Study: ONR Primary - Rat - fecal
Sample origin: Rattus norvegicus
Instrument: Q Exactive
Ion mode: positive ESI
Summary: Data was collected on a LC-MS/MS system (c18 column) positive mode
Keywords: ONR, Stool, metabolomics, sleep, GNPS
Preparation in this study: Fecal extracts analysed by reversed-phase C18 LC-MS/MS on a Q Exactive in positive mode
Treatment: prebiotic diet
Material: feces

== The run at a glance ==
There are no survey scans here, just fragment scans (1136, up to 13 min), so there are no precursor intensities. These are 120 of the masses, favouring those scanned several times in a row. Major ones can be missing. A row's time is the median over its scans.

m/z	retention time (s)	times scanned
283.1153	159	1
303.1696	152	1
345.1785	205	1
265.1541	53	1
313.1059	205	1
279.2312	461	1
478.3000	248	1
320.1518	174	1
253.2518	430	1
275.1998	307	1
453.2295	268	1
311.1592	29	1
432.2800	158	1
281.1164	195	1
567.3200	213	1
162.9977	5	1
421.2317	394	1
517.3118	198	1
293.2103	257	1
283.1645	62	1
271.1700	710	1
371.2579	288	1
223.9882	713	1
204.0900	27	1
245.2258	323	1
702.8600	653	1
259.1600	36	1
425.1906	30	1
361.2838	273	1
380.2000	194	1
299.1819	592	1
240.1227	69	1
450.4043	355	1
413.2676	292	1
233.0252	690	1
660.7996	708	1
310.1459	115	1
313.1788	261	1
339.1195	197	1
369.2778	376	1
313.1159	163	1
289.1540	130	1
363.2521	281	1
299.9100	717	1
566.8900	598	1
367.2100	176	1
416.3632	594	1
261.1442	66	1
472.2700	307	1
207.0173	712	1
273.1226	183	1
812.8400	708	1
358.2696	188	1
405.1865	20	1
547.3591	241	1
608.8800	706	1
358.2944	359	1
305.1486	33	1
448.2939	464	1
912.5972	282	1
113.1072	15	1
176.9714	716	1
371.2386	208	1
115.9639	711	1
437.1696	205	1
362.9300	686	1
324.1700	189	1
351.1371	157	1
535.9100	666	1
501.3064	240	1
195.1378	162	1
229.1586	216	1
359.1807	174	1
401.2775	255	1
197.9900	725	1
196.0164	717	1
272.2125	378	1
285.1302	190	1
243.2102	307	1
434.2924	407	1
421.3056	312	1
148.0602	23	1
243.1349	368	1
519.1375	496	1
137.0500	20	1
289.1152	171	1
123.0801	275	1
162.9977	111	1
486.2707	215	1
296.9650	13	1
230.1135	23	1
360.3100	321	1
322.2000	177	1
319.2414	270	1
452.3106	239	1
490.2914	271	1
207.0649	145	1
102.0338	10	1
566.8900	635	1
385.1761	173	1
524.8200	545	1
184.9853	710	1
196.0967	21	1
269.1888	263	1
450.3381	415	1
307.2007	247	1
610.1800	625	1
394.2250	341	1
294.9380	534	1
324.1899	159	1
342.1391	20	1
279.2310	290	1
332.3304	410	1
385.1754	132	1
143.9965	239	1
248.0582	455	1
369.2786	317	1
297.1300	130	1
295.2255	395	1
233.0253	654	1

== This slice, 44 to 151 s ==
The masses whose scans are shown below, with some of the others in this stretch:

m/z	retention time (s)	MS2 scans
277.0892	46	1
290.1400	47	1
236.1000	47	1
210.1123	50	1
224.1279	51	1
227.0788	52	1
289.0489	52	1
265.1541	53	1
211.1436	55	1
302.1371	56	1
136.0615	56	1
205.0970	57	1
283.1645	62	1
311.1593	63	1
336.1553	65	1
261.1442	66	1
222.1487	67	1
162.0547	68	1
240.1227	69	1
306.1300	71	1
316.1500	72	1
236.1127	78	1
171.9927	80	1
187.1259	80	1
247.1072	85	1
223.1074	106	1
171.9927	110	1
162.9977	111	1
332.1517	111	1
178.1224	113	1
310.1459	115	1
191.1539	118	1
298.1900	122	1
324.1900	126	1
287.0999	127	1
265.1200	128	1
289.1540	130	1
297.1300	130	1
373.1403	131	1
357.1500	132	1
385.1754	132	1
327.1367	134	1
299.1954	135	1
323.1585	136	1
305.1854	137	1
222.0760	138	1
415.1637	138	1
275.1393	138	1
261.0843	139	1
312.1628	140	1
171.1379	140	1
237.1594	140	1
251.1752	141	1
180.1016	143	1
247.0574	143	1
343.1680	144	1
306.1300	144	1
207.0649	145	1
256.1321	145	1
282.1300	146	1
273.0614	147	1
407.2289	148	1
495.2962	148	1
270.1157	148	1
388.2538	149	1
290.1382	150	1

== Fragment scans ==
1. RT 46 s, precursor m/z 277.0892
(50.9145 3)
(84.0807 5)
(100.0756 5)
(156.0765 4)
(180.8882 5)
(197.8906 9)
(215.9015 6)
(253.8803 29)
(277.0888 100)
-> By mass alone: 156.0765 C6H10N3O2+, 84.0807 C5H10N+. Commonly read as 84.0807 (lysine or pipecolate immonium), though other structures fit. No formula scored well. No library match.

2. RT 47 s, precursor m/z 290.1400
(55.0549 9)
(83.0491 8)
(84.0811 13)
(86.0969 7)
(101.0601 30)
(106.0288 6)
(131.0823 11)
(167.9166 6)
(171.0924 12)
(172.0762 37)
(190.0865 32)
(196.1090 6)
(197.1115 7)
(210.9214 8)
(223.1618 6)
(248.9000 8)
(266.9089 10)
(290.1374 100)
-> By mass alone: 101.0601 C5H9O2+, 86.0969 C5H12N+, 84.0811 C5H10N+, 83.0491 C5H7O+, 55.0549 C4H7+. Commonly read as 86.0969 (leucine or isoleucine immonium), 84.0811 (lysine or pipecolate immonium), though other structures fit. No formula scored well. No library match.

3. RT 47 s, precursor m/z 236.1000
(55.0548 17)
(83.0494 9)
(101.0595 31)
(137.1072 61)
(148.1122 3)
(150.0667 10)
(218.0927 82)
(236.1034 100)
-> Best ion formula, uncertain: C11H14N3O3+. Estimated probability 0.69.
Peak formulas, by exact mass:
55.0548 C4H7+
83.0494 C5H7O+
101.0595 C5H9O2+
137.1072 C8H13N2+
148.1122 C10H14N+
150.0667 C7H8N3O+
218.0927 C11H12N3O2+
236.1034 C11H14N3O3+ precursor

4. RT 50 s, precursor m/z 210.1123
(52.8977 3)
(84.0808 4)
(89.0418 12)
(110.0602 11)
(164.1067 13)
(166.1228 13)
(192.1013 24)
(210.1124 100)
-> C11H16NO3+; most likely C11H15NO3 as [M+H]+. No structure assigned. Estimated probability 0.92.
Peak formulas, by exact mass:
84.0808 C5H10N+
110.0602 C6H8NO+
164.1067 C10H14NO+
166.1228 C10H16NO+
192.1013 C11H14NO2+
210.1124 C11H16NO3+ precursor

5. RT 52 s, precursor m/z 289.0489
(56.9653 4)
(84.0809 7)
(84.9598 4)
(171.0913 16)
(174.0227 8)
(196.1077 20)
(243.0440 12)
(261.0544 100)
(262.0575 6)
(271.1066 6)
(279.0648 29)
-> Losses from the precursor: CO to 261.0544, CH2O2 to 243.0440. By mass alone: 84.0809 C5H10N+. Tentative formulas, best first: C12H15Cl2N2O2+ 0.33; C10H13N2O6S+ 0.12. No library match.

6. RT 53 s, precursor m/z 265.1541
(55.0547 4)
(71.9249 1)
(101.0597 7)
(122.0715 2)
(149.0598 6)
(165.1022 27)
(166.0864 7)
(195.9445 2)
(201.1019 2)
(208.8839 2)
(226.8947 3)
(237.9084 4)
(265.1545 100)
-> The ion is C14H21N2O3+. Estimated probability 0.99.
Peak formulas, by exact mass:
55.0547 C4H7+
101.0597 C5H9O2+
149.0598 C9H9O2+
165.1022 C9H13N2O+
166.0864 C9H12NO2+
201.1019 C12H13N2O+
265.1545 C14H21N2O3+ precursor

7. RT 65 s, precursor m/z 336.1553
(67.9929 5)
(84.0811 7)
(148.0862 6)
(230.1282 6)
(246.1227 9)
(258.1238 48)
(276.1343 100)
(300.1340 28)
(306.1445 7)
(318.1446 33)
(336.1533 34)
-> C16H22N3O5+; most likely C16H21N3O5 as [M+H]+. No structure assigned. A better scan would help confirm this. Estimated probability 0.86.
Peak formulas, by exact mass:
84.0811 C5H10N+
148.0862 C8H10N3+
230.1282 C13H16N3O+
246.1227 C13H16N3O2+
258.1238 C14H16N3O2+
276.1343 C14H18N3O3+
300.1340 C16H18N3O3+
306.1445 C15H20N3O4+
318.1446 C16H20N3O4+
336.1533 C16H22N3O5+ precursor

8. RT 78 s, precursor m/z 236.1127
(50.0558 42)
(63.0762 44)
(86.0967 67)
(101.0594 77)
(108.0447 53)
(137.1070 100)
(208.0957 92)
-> Best ion formula, uncertain: C9H18NO6+. A better scan would help confirm this.

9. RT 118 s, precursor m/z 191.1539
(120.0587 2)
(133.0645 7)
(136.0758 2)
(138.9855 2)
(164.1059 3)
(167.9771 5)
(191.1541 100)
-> Best ion formula, uncertain: C12H19N2+.

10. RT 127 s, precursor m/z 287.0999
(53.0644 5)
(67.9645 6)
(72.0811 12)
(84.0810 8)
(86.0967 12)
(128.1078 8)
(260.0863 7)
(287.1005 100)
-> Best ion formula, uncertain: C13H16N2NaO4+. Another ion of the same compound would help confirm this. Estimated probability 0.78.
Peak formulas, by exact mass:
72.0811 C4H10N+
84.0810 C5H10N+
86.0967 C5H12N+
128.1078 C7H14NO+
287.1005 C13H16N2NaO4+ precursor

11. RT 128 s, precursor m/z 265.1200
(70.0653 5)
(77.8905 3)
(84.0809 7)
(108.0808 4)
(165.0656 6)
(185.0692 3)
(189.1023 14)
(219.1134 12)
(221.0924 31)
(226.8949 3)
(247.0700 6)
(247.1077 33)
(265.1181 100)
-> Best ion formula, uncertain: C13H17N2O4+. Estimated probability 0.79.
Peak formulas, by exact mass:
70.0653 C4H8N+
84.0809 C5H10N+
108.0808 C7H10N+
165.0656 C8H9N2O2+
189.1023 C11H13N2O+
219.1134 C12H15N2O2+
221.0924 C11H13N2O3+
247.1077 C13H15N2O3+
265.1181 C13H17N2O4+ precursor

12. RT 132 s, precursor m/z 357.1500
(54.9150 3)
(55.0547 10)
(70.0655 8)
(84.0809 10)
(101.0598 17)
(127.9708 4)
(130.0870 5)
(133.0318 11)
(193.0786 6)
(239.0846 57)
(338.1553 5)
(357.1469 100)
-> By mass alone: 130.0870 C6H12NO2+, 101.0598 C5H9O2+, 84.0809 C5H10N+, 70.0655 C4H8N+, 55.0547 C4H7+. Commonly read as 84.0809 (lysine or pipecolate immonium), though other structures fit. Tentative formulas, best first: C13H29N2O5S2+ 0.11. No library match.

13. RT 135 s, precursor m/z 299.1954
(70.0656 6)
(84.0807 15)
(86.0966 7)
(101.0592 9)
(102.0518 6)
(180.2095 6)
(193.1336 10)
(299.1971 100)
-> Best ion formula, uncertain: C15H27N2O4+. Another ion of the same compound would help confirm this. Estimated probability 0.79.
Peak formulas, by exact mass:
70.0656 C4H8N+
84.0807 C5H10N+
86.0966 C5H12N+
101.0592 C5H9O2+
193.1336 C11H17N2O+
299.1971 C15H27N2O4+ precursor

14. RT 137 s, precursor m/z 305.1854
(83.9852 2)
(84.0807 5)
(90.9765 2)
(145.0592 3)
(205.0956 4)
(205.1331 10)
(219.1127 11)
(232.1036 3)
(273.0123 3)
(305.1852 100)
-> C17H25N2O3+; most likely C17H24N2O3 as [M+H]+. No structure assigned. Estimated probability 0.80.
Peak formulas, by exact mass:
84.0807 C5H10N+
205.1331 C12H17N2O+
219.1127 C12H15N2O2+
305.1852 C17H25N2O3+ precursor

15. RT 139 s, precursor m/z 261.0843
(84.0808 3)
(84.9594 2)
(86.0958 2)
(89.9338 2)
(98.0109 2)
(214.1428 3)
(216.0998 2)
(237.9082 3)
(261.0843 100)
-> The ion is C11H14N2NaO4+. Another ion of the same compound would help confirm this.

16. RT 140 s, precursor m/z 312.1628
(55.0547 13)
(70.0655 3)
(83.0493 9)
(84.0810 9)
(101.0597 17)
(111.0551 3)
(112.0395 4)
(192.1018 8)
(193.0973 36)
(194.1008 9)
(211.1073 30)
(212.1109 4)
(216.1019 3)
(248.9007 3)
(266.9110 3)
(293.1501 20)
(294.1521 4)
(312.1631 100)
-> By mass alone: 112.0395 C5H6NO2+, 111.0551 C5H7N2O+, 101.0597 C5H9O2+, 84.0810 C5H10N+, 83.0493 C5H7O+, 70.0655 C4H8N+, 55.0547 C4H7+. Commonly read as 84.0810 (lysine or pipecolate immonium), though other structures fit. No formula scored well. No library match.

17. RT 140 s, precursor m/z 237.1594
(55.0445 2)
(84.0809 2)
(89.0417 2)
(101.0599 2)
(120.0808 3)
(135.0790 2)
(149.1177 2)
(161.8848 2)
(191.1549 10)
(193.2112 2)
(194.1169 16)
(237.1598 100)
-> C13H21N2O2+; most likely C13H20N2O2 as [M+H]+. No structure assigned. Estimated probability 0.76.
Peak formulas, by exact mass:
84.0809 C5H10N+
101.0599 C5H9O2+
120.0808 C8H10N+
191.1549 C12H19N2+
194.1169 C11H16NO2+
237.1598 C13H21N2O2+ precursor

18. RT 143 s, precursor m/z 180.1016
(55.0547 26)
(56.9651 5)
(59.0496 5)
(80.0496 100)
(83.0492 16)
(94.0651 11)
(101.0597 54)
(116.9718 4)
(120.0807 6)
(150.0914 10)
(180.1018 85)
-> The ion is C10H14NO2+. Estimated probability 1.00.
Peak formulas, by exact mass:
55.0547 C4H7+
59.0496 C3H7O+
80.0496 C5H6N+
83.0492 C5H7O+
94.0651 C6H8N+
101.0597 C5H9O2+
120.0807 C8H10N+
150.0914 C9H12NO+
180.1018 C10H14NO2+ precursor
Chance of each structure for C10H14NO2 [M]+:
carboxybutylpyridinium, O=C(O)CCCC[n+]1ccccc1: 0.29
none of these: 0.71

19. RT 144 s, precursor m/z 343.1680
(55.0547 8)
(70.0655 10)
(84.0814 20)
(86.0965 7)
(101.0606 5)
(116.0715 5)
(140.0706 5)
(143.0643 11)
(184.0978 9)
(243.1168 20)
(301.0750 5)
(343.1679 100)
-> Best ion formula, uncertain: C16H27N2O4S+. A better scan would help confirm this. Estimated probability 0.70.
Peak formulas, by exact mass:
55.0547 C4H7+
70.0655 C4H8N+
84.0814 C5H10N+
86.0965 C5H12N+
101.0606 C5H9O2+
116.0715 C5H10NO2+
140.0706 C7H10NO2+
143.0643 C6H11N2S+
243.1168 C11H19N2O2S+
343.1679 C16H27N2O4S+ precursor

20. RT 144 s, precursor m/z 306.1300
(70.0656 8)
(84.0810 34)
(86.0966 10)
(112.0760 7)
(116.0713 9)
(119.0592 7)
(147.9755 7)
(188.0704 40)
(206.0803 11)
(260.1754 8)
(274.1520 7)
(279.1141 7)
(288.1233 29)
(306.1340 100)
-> By mass alone: 116.0713 C5H10NO2+, 112.0760 C6H10NO+, 86.0966 C5H12N+, 84.0810 C5H10N+, 70.0656 C4H8N+. Commonly read as 86.0966 (leucine or isoleucine immonium), 84.0810 (lysine or pipecolate immonium), 70.0656 (proline immonium), though other structures fit. No formula scored well. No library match.

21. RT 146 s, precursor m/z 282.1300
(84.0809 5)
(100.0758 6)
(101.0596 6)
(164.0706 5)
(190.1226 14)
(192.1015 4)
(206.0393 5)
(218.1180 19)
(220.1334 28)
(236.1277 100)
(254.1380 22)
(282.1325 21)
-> C14H20NO5+; most likely C14H19NO5 as [M+H]+. No structure assigned. Estimated probability 0.72.
Peak formulas, by exact mass:
84.0809 C5H10N+
100.0758 C5H10NO+
101.0596 C5H9O2+
164.0706 C9H10NO2+
190.1226 C12H16NO+
192.1015 C11H14NO2+
218.1180 C13H16NO2+
220.1334 C13H18NO2+
236.1277 C13H18NO3+
254.1380 C13H20NO4+
282.1325 C14H20NO5+ precursor

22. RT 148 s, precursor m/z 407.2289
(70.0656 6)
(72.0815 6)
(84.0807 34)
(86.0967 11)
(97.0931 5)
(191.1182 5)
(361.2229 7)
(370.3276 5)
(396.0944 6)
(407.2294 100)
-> Losses from the precursor: CH2O2 to 361.2229. By mass alone: 86.0967 C5H12N+, 84.0807 C5H10N+, 72.0815 C4H10N+, 70.0656 C4H8N+. Commonly read as 86.0967 (leucine or isoleucine immonium), 84.0807 (lysine or pipecolate immonium), 70.0656 (proline immonium), though other structures fit. Tentative formulas, best first: C20H31N4O5+ 0.16. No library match.

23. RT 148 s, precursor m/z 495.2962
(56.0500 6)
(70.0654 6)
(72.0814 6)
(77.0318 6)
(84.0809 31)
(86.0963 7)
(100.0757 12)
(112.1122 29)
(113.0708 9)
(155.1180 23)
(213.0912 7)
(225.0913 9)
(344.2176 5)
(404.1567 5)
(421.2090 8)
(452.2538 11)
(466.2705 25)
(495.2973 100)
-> C28H39N4O4+; most likely C28H38N4O4 as [M+H]+. No structure assigned. Estimated probability 0.90.
Peak formulas, by exact mass:
56.0500 C3H6N+
70.0654 C4H8N+
72.0814 C4H10N+
84.0809 C5H10N+
86.0963 C5H12N+
100.0757 C5H10NO+
112.1122 C7H14N+
113.0708 C5H9N2O+
155.1180 C8H15N2O+
213.0912 C14H13O2+
225.0913 C15H13O2+
452.2538 C26H34N3O4+
466.2705 C27H36N3O4+
495.2973 C28H39N4O4+ precursor
Chance of each structure for C28H38N4O4 [M+H]+:
O=C1CC2NCCCNCCCCN(CCCN1)C(=O)CCc1ccc(O)c(c1)Oc1ccc2cc1 (in silico): 0.13
O=C1CC(c2ccc(O)cc2)NCCCNCCCCN(C(=O)C=Cc2ccc(O)cc2)CCCN1: 0.03
none of these: 0.84

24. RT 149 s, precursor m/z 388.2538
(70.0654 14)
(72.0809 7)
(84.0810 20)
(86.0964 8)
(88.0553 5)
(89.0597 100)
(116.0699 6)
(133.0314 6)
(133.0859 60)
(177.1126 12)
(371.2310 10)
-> [M+NH4]+ of C16H34O9, probably Octaethylene glycol, OCCOCCOCCOCCOCCOCCOCCOCCO. Estimated probability 0.89. Class: Organooxygen compounds.
Peak formulas, by exact mass:
89.0597 C4H9O2+ (*CCOCCO)
133.0859 C6H13O3+ (*CCOCCOCCO)
177.1126 C8H17O4+ (*CCOCCOCCOCCO)
Chance of each structure for C16H34O9 [M+NH4]+:
Octaethylene glycol, OCCOCCOCCOCCOCCOCCOCCOCCO: 0.89
none of these: 0.11

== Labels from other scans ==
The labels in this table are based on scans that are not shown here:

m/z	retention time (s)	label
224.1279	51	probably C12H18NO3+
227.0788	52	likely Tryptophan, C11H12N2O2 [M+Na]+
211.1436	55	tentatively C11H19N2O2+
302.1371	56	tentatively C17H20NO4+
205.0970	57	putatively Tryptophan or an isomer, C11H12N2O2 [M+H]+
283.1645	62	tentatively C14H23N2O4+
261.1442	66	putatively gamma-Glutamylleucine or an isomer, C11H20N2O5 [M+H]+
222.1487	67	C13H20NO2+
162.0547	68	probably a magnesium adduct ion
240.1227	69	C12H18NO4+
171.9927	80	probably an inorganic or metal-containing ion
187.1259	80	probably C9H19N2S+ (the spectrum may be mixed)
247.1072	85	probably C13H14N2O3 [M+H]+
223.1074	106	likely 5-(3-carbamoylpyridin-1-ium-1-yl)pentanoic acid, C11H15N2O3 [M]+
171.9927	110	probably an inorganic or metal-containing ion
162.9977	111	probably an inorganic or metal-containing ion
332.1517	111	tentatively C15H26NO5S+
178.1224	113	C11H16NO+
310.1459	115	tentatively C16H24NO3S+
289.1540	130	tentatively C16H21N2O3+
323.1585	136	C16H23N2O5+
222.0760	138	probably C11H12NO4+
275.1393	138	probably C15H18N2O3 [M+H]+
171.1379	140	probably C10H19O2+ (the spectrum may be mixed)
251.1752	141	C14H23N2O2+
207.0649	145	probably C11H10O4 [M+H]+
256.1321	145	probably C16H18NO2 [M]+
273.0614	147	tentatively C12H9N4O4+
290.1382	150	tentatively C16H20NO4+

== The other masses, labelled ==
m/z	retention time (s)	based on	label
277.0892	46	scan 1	unassigned
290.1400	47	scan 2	unassigned
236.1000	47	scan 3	tentatively C11H14N3O3+
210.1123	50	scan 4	probably C11H15NO3 [M+H]+
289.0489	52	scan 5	unassigned
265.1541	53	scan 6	C14H21N2O3+
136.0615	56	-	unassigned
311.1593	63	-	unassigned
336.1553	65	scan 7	probably C16H21N3O5 [M+H]+
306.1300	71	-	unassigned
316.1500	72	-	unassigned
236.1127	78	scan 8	tentatively C9H18NO6+
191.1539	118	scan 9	tentatively C12H19N2+
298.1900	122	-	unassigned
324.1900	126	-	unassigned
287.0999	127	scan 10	tentatively C13H16N2NaO4+
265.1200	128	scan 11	tentatively C13H17N2O4+
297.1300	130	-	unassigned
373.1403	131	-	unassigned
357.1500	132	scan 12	unassigned
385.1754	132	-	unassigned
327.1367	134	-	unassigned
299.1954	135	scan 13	tentatively C15H27N2O4+
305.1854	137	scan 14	probably C17H24N2O3 [M+H]+
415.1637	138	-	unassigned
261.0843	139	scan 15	probably C11H14N2NaO4+
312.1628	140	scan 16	unassigned
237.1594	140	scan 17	probably C13H20N2O2 [M+H]+
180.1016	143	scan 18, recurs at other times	C10H14NO2+ (perhaps background, or a peak's tail)
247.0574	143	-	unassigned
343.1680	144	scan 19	tentatively C16H27N2O4S+
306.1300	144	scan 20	unassigned
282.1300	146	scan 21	probably C14H19NO5 [M+H]+
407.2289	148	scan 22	unassigned
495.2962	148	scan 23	probably C28H38N4O4 [M+H]+
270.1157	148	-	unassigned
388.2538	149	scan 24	likely Octaethylene glycol, C16H34O9 [M+NH4]+, usually a lab contaminant